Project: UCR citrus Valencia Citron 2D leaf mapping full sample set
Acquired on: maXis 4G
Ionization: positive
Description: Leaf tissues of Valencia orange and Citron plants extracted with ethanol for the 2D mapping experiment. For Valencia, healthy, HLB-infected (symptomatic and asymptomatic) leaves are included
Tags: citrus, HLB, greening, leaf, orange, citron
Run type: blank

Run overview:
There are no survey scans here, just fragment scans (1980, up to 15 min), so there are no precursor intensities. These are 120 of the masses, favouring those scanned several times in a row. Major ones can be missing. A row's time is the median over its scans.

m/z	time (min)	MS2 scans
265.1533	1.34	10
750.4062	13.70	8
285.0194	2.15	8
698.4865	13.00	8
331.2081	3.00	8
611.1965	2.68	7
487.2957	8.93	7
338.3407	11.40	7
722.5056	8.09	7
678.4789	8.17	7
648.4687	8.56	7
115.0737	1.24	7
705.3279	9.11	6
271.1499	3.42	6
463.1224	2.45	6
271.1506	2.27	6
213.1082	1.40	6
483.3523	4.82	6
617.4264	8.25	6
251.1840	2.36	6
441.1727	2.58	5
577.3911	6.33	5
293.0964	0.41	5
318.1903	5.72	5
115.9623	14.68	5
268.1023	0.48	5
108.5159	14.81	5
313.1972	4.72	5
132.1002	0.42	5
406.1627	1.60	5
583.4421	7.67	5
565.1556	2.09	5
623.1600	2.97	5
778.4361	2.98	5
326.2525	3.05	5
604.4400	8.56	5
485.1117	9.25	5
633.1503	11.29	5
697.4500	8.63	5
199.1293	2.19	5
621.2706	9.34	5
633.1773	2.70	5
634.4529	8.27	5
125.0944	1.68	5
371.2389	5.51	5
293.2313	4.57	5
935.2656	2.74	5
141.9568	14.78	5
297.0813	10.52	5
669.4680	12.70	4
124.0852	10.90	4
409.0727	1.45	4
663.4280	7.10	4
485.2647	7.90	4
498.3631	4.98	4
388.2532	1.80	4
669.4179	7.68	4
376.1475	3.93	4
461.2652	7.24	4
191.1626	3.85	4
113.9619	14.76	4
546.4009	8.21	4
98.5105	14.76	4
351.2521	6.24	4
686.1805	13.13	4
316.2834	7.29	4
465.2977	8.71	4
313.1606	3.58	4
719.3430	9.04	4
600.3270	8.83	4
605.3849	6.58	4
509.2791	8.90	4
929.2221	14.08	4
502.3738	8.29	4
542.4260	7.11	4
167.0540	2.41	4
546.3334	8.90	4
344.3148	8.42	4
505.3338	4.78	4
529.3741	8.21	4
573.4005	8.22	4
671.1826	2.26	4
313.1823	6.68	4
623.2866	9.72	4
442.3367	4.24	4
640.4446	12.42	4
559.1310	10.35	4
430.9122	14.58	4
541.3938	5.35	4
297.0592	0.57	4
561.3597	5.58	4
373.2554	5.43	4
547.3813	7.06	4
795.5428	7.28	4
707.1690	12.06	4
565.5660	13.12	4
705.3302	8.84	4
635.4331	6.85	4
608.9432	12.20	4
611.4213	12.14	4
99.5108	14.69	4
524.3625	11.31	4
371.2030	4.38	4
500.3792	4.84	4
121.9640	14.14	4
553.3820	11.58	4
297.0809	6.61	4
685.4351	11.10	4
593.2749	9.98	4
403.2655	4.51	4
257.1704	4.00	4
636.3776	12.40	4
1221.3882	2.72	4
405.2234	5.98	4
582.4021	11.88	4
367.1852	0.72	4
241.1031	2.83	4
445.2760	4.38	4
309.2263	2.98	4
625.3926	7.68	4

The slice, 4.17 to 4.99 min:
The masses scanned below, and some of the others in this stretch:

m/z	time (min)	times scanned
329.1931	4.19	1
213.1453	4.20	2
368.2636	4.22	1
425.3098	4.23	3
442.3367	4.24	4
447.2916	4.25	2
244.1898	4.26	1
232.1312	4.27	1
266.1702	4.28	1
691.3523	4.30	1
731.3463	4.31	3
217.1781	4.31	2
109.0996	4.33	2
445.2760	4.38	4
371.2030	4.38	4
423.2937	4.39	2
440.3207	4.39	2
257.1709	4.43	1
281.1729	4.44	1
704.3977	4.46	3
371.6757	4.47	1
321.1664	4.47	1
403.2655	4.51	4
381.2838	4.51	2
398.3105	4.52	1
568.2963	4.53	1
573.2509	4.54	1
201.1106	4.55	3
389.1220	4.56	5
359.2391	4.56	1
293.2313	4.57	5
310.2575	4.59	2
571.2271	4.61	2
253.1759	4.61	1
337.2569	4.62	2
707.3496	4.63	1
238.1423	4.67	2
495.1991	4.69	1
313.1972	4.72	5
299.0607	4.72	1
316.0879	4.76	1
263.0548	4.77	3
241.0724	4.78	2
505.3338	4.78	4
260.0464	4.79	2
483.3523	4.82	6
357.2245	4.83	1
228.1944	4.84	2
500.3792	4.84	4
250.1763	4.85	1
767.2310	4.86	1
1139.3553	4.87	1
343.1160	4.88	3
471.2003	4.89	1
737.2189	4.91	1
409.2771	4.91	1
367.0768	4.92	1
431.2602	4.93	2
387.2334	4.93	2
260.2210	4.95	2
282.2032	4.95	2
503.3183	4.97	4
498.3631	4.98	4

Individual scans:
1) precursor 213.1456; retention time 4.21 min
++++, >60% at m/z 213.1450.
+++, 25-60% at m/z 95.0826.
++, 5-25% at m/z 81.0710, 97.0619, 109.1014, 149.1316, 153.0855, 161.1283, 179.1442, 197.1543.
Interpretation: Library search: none. Formula: undetermined.

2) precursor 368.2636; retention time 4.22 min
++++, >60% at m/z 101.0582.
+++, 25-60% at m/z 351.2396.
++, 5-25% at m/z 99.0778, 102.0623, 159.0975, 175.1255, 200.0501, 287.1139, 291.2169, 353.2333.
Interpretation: Assigned ions: 351.2396 C17H35O7+, 291.2169 C15H31O5+, 101.0582 C5H9O2+. Tentative composition C17H38NO7+. Estimated probability 0.57.

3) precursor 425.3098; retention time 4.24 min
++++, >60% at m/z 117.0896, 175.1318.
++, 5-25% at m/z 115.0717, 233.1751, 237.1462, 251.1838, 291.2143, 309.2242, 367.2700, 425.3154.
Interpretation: Tentatively PPG (7), CC(O)COC(C)COC(C)COC(C)COC(C)COC(C)COC(C)CO (C21H44O8, [M+H]+). Estimated probability 0.65. Likely class: Organooxygen compounds.
Structure candidates for C21H44O8 [M+H]+, most likely first: PPG (7), CC(O)COC(C)COC(C)COC(C)COC(C)COC(C)COC(C)CO: 0.65; CC(O)COCC(C)OCC(C)OCC(C)OCC(C)OCC(C)OCC(C)O: 0.07; OCCCOCCCOCCCOCCCOCCCOCCCOCCCO: 0.06; other: 0.22

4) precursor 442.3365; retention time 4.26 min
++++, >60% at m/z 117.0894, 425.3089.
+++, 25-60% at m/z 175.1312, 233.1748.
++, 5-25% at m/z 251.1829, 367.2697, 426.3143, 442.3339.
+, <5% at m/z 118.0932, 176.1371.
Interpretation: Elutes with scan 3, and together they fit one molecule, C21H44O8, as [M+H]+ there and [M+NH4]+ here. Fragments: 425.3089 C21H45O8+, 175.1312 C9H19O3+, 117.0894 C6H13O2+. Tentatively PPG (7), CC(O)COC(C)COC(C)COC(C)COC(C)COC(C)COC(C)CO or a related isomer (C21H44O8, [M+NH4]+). Estimated probability 0.58.
Structure candidates for C21H44O8 [M+NH4]+, most likely first: PPG (7), CC(O)COC(C)COC(C)COC(C)COC(C)COC(C)COC(C)CO: 0.23; OCCCOCCCOCCCOCCCOCCCOCCCOCCCO: 0.10; CC(O)COCC(C)OCC(C)OCC(C)OCC(C)OCC(C)OCC(C)O: 0.05; other: 0.62

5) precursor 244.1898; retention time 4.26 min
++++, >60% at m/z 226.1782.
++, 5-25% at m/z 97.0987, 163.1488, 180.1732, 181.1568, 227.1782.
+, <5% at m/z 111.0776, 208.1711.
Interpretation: Ion C13H26NO3+, likely [M+H]+ of C13H25NO3; structure open. A better scan would help confirm this. Estimated probability 0.74.

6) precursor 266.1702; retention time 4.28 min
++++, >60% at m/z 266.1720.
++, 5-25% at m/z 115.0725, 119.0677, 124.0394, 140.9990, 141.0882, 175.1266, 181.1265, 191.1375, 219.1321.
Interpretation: Comes out with scan 5, and the two masses fit one molecule, C13H25NO3, as [M+H]+ there and [M+Na]+ here. That would make the ion C13H25NNaO3+.

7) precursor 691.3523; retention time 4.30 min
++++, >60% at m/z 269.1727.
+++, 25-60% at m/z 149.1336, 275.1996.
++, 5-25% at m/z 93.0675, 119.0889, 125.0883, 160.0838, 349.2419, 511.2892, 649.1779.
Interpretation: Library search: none. Formula: undetermined. Neutral losses: C6H12O6 to 511.2892.

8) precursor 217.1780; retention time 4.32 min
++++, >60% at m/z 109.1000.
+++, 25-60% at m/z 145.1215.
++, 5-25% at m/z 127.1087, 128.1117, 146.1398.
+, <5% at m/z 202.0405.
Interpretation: Ion C12H25O3+, likely [M+H]+ of C12H24O3; structure open. A better scan would help confirm this. Estimated probability 0.86.
Structure candidates for C12H24O3 [M+H]+, most likely first: 1-hydroxybutan-2-yl octanoate, CCCCCCCC(=O)OC(CC)CO: 0.04; 3-hydroxybutyl octanoate, CCCCCCCC(=O)OCCC(C)O: 0.04; 3-hydroxybutan-2-yl octanoate, CCCCCCCC(=O)OC(C)C(C)O: 0.04; 2-hydroxybutyl octanoate, CCCCCCCC(=O)OCC(O)CC: 0.03; other: 0.85

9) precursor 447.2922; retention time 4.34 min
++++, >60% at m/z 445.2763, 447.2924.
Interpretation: Comes out with scan 3, and the two masses fit one molecule, C21H44O8, as [M+H]+ there and [M+Na]+ here. The ion is then C21H44NaO8+.

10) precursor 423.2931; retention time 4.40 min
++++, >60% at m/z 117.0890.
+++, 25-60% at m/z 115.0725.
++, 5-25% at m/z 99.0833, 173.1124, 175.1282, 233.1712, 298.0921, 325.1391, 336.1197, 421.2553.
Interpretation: Tentative composition C21H43O8+. A better scan would help confirm this. Some main peaks are unassigned, so the spectrum may be mixed.

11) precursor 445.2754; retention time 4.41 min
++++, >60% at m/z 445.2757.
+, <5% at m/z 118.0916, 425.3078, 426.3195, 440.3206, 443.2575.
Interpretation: Tentative composition C21H42NaO8+. Another ion of the same compound would help confirm this.

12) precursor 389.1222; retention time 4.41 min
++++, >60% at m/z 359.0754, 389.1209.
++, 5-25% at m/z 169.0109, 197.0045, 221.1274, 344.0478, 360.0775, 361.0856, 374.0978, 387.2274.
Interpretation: Ion C20H21O8+, likely [M+H]+ of C20H20O8; structure open. Estimated probability 0.98.
Structure candidates for C20H20O8 [M+H]+, most likely first: UNII-8YB4C23QVN, COc1ccc(-c2cc(=O)c3c(OC)c(OC)c(O)c(OC)c3o2)cc1OC: 0.15; 5-Demethylnobiletin, COc1ccc(-c2cc(=O)c3c(O)c(OC)c(OC)c(OC)c3o2)cc1OC: 0.05; other: 0.80

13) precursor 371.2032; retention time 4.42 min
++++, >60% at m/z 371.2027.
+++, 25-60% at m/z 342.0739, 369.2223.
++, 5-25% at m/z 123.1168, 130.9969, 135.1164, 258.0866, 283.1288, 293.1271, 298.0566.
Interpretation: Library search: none. Formula: undetermined. Fragments with one fitting formula: 135.1164 C10H15+, 123.1168 C9H15+.

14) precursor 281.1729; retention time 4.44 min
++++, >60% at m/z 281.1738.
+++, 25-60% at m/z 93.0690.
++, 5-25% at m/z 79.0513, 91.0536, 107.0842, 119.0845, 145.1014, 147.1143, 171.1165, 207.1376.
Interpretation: Assigned product ions: 207.1376 C13H19O2+, 119.0845 C9H11+, 107.0842 C8H11+, 93.0690 C7H9+. Tentative composition C16H25O4+. Estimated probability 0.86.
Structure candidates for C16H24O4 [M+H]+, most likely first: CC1CCCC=CC2CC(O)CC2C(O)C=CC(=O)O1: 0.10; other: 0.90

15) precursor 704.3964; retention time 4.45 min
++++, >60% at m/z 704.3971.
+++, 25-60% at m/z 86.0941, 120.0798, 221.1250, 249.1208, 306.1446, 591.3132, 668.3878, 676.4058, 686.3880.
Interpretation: Ion C34H54N7O9+, likely [M+H]+ of C34H53N7O9; structure open. A better scan would help confirm this. Estimated probability 0.83.

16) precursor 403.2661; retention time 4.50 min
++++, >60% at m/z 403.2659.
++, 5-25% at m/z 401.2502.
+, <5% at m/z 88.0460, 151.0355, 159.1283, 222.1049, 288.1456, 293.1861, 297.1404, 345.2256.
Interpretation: Tentative composition C19H40NaO7+. Another ion of the same compound would help confirm this.

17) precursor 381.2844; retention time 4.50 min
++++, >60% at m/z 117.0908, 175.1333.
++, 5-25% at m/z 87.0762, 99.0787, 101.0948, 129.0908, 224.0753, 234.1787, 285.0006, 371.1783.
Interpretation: Tentative composition C19H41O7+. Estimated probability 0.59.
Structure candidates for C19H40O7 [M+H]+, most likely first: COCC(C)OCC(C)OCC(C)OCC(C)OCC(C)OCC(C)O: 0.20; COC(C)COC(C)COC(C)COC(C)COC(C)COC(C)CO: 0.09; COCCCOCCCOCCCOCCCOCCCOCCCO: 0.04; other: 0.67

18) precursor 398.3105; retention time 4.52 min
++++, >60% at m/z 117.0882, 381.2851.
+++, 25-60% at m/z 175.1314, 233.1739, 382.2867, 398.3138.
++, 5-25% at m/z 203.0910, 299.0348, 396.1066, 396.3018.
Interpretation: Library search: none. Formula: undetermined. Neutral losses: NH3 to 381.2851.

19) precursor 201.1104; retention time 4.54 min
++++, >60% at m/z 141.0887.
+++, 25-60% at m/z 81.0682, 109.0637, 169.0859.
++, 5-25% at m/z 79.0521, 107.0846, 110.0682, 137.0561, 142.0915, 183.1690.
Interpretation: The ion is C10H17O4+. A better scan would help confirm this. Some main peaks are unassigned, so the spectrum may be mixed.

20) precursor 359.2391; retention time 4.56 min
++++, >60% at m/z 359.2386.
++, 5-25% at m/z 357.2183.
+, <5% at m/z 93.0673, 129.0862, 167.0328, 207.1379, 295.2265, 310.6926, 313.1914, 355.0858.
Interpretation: Tentative composition C17H36NaO6+. Another ion of the same compound would help confirm this.

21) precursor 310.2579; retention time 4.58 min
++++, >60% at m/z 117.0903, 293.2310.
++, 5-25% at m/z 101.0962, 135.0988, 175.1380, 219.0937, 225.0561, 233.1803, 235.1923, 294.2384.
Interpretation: Tentative composition C15H36NO5+. Another ion of the same compound would help confirm this. Estimated probability 0.75.

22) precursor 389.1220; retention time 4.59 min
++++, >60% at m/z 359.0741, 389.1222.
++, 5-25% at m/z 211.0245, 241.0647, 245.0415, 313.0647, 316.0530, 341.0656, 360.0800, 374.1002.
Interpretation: Ion C20H21O8+, likely [M+H]+ of C20H20O8; structure open. Estimated probability 0.94.

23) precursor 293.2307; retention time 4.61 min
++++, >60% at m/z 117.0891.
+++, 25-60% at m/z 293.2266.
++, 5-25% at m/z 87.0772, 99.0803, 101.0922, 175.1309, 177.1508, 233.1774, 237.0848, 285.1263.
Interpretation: The ion is C15H33O5+. A better scan would help confirm this. Some main peaks are unassigned, so the spectrum may be mixed.

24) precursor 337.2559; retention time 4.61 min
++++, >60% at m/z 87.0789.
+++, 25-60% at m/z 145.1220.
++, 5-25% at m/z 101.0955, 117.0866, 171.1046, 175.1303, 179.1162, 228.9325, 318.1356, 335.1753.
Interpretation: Ion C17H37O6+, likely [M+H]+ of C17H36O6; structure open. A better scan would help confirm this. Estimated probability 0.79.
Structure candidates for C17H36O6 [M+H]+, most likely first: CCOC(C)COC(C)COC(C)COC(C)COC(C)CO: 0.24; CCOCC(C)OCC(C)OCC(C)OCC(C)OCC(C)O: 0.09; other: 0.67

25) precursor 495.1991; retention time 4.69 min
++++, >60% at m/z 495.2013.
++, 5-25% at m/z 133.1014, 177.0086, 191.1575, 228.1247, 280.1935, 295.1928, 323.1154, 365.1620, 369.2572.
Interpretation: Tentative composition C26H32NaO8+. Another ion of the same compound would help confirm this.

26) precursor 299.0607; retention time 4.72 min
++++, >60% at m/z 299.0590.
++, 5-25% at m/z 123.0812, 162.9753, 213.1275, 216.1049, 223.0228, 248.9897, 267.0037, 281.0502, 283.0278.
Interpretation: Tentative composition C12H16N2O3PS+.

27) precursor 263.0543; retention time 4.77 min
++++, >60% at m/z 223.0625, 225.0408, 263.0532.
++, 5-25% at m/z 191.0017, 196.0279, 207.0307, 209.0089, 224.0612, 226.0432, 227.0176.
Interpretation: Likely siloxane background ion. Estimated probability 0.95.

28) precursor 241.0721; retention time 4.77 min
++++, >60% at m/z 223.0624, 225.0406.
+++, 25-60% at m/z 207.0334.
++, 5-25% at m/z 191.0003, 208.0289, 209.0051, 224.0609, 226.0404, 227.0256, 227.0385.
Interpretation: Likely siloxane background ion. Estimated probability 0.95.

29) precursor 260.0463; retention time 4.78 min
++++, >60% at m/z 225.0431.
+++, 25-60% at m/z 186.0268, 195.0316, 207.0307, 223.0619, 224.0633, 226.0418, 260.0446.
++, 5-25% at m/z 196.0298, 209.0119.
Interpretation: Tentative composition C12H10N3O2S+. A better scan would help confirm this. Some main peaks are unassigned, so the spectrum may be mixed.

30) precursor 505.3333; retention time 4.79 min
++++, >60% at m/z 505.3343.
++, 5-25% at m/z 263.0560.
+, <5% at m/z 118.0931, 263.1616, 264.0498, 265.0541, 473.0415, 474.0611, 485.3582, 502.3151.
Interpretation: Tentative composition C24H50NaO9+. Another ion of the same compound would help confirm this.

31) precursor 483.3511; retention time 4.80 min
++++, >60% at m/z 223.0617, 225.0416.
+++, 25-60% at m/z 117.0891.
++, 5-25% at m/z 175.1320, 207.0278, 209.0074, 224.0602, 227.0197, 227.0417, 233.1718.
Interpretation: Likely siloxane background ion. Estimated probability 0.95.

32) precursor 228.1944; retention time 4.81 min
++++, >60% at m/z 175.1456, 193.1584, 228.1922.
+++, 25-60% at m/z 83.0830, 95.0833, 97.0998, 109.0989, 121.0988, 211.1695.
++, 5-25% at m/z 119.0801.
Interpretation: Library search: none. Formula: undetermined. Fragments with one fitting formula: 97.0998 C7H13+.

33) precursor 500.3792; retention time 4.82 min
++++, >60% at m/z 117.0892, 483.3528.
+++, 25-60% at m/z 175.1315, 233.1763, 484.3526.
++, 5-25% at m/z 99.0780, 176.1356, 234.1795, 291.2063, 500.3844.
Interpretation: Tentative composition C24H54NO9+.

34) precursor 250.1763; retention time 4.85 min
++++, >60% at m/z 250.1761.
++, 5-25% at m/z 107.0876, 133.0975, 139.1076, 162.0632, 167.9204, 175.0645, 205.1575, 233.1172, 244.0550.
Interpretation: The ion is C13H25NNaO2+. Another ion of the same compound would help confirm this.

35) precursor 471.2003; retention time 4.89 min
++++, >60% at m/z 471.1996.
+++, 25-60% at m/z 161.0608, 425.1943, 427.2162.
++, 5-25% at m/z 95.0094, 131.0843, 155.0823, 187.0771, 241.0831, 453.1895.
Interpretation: Tentatively Limonin, CC1(C)OC2CC(=O)OCC23C1CC(=O)C1(C)C3CCC2(C)C(c3ccoc3)OC(=O)C3OC321 (C26H30O8, [M+H]+).

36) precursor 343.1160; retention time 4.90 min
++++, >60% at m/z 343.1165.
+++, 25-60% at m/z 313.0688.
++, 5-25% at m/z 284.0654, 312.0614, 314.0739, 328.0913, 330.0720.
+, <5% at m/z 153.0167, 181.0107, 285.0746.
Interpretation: [M+H]+ of C19H18O6; probably 6-Demethoxytangeretin, COc1ccc(-c2cc(=O)c3c(OC)cc(OC)c(OC)c3o2)cc1 or a near isomer. Estimated probability 0.87.
Structure candidates for C19H18O6 [M+H]+, most likely first: 6-Demethoxytangeretin, COc1ccc(-c2cc(=O)c3c(OC)cc(OC)c(OC)c3o2)cc1: 0.24; Scutellarein tetramethyl ether, COc1ccc(-c2cc(=O)c3c(OC)c(OC)c(OC)cc3o2)cc1: 0.11; COc1ccc(-c2coc3c(OC)c(OC)cc(OC)c3c2=O)cc1: 0.04; other: 0.61

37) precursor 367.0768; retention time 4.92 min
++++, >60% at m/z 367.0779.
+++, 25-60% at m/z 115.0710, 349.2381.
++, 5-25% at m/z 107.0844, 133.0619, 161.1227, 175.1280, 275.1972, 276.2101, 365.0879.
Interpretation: Tentative composition C18H16NaO7+. A better scan would help confirm this. Some main peaks are unassigned, so the spectrum may be mixed.

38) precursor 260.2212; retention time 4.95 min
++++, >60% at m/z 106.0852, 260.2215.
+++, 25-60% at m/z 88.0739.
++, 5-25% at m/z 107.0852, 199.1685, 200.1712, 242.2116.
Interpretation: Ion C14H30NO3+, likely [M+H]+ of C14H29NO3; structure open. A better scan would help confirm this. Estimated probability 0.74.
Structure candidates for C14H29NO3 [M+H]+, most likely first: N,N-bis(2-hydroxyethyl)decanamide, CCCCCCCCCC(=O)N(CCO)CCO: 0.31; other: 0.69

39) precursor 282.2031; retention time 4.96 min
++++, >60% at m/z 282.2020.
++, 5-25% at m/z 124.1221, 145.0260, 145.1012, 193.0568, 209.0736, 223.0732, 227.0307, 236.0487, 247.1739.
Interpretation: Comes out with scan 38, and together they fit one molecule, C14H29NO3, as [M+H]+ there and [M+Na]+ here. The ion is then C14H29NNaO3+.

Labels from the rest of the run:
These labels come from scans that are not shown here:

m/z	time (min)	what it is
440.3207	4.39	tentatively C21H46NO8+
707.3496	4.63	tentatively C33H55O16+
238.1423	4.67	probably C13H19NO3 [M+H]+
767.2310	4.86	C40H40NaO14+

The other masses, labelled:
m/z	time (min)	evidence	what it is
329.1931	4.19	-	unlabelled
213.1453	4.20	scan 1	unlabelled
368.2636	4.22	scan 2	tentatively C17H38NO7+
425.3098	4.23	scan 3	tentatively PPG (7), C21H44O8 [M+H]+, usually a lab contaminant
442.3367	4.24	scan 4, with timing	probably [M+NH4]+ of the molecule that gives 425.3098 (tentatively PPG (7)), usually a lab contaminant
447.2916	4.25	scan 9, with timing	probably [M+Na]+ of the molecule that gives 425.3098 (tentatively PPG (7)), usually a lab contaminant
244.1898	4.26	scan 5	probably C13H25NO3 [M+H]+
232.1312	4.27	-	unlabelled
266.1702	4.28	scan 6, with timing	probably [M+Na]+ of the molecule that gives 244.1898 (C13H25NO3)
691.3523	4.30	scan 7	unlabelled
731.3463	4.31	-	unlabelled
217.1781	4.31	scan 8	probably C12H24O3 [M+H]+
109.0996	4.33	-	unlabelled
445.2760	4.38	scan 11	tentatively C21H42NaO8+
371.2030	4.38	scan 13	unlabelled
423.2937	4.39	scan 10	tentatively C21H43O8+ (the spectrum may be mixed)
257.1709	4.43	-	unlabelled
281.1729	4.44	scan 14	tentatively C16H25O4+
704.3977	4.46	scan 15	probably C34H53N7O9 [M+H]+
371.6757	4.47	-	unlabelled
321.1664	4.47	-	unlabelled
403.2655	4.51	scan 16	tentatively C19H40NaO7+
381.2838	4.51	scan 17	tentatively C19H41O7+
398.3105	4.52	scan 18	unlabelled
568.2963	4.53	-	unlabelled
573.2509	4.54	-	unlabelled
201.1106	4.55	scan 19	probably C10H17O4+ (the spectrum may be mixed)
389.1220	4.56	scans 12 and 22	probably C20H20O8 [M+H]+
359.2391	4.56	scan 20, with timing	probably [M+Na]+ of the molecule that gives 337.2569 (C17H36O6)
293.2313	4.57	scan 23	probably C15H33O5+ (the spectrum may be mixed)
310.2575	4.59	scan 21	tentatively C15H36NO5+
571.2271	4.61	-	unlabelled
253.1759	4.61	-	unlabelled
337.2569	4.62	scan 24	probably C17H36O6 [M+H]+
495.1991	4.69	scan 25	tentatively C26H32NaO8+
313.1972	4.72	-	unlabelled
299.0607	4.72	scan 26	tentatively C12H16N2O3PS+
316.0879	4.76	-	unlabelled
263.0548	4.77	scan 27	probably a siloxane background ion
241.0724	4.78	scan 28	probably a siloxane background ion
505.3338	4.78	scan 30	tentatively C24H50NaO9+
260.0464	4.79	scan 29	tentatively C12H10N3O2S+ (the spectrum may be mixed)
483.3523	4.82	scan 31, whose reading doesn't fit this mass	unlabelled
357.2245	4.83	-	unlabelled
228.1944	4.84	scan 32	unlabelled
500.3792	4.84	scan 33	tentatively C24H54NO9+
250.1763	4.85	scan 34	probably C13H25NNaO2+
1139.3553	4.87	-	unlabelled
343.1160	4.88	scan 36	likely 6-Demethoxytangeretin or an isomer, C19H18O6 [M+H]+
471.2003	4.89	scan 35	tentatively Limonin, C26H30O8 [M+H]+
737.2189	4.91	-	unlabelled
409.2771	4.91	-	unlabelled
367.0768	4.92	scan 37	tentatively C18H16NaO7+ (the spectrum may be mixed)
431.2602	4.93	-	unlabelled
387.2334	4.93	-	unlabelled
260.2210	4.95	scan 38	probably C14H29NO3 [M+H]+
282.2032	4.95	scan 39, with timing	probably [M+Na]+ of the molecule that gives 260.2210 (C14H29NO3)
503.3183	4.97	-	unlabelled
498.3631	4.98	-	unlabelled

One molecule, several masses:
- At 4.23 min, 3 masses probably come from one molecule, tentatively PPG (7) (C21H44O8), usually a lab contaminant: 425.3098 [M+H]+, 447.2916 [M+Na]+ and 442.3367 [M+NH4]+.
- At 4.26 min, 2 masses probably come from one molecule, C13H25NO3: 244.1898 [M+H]+ and 266.1702 [M+Na]+.
- At 4.62 min, 2 masses probably come from one molecule, C17H36O6: 337.2569 [M+H]+ and 359.2391 [M+Na]+.
- At 4.95 min, 2 masses probably come from one molecule, C14H29NO3: 260.2210 [M+H]+ and 282.2032 [M+Na]+.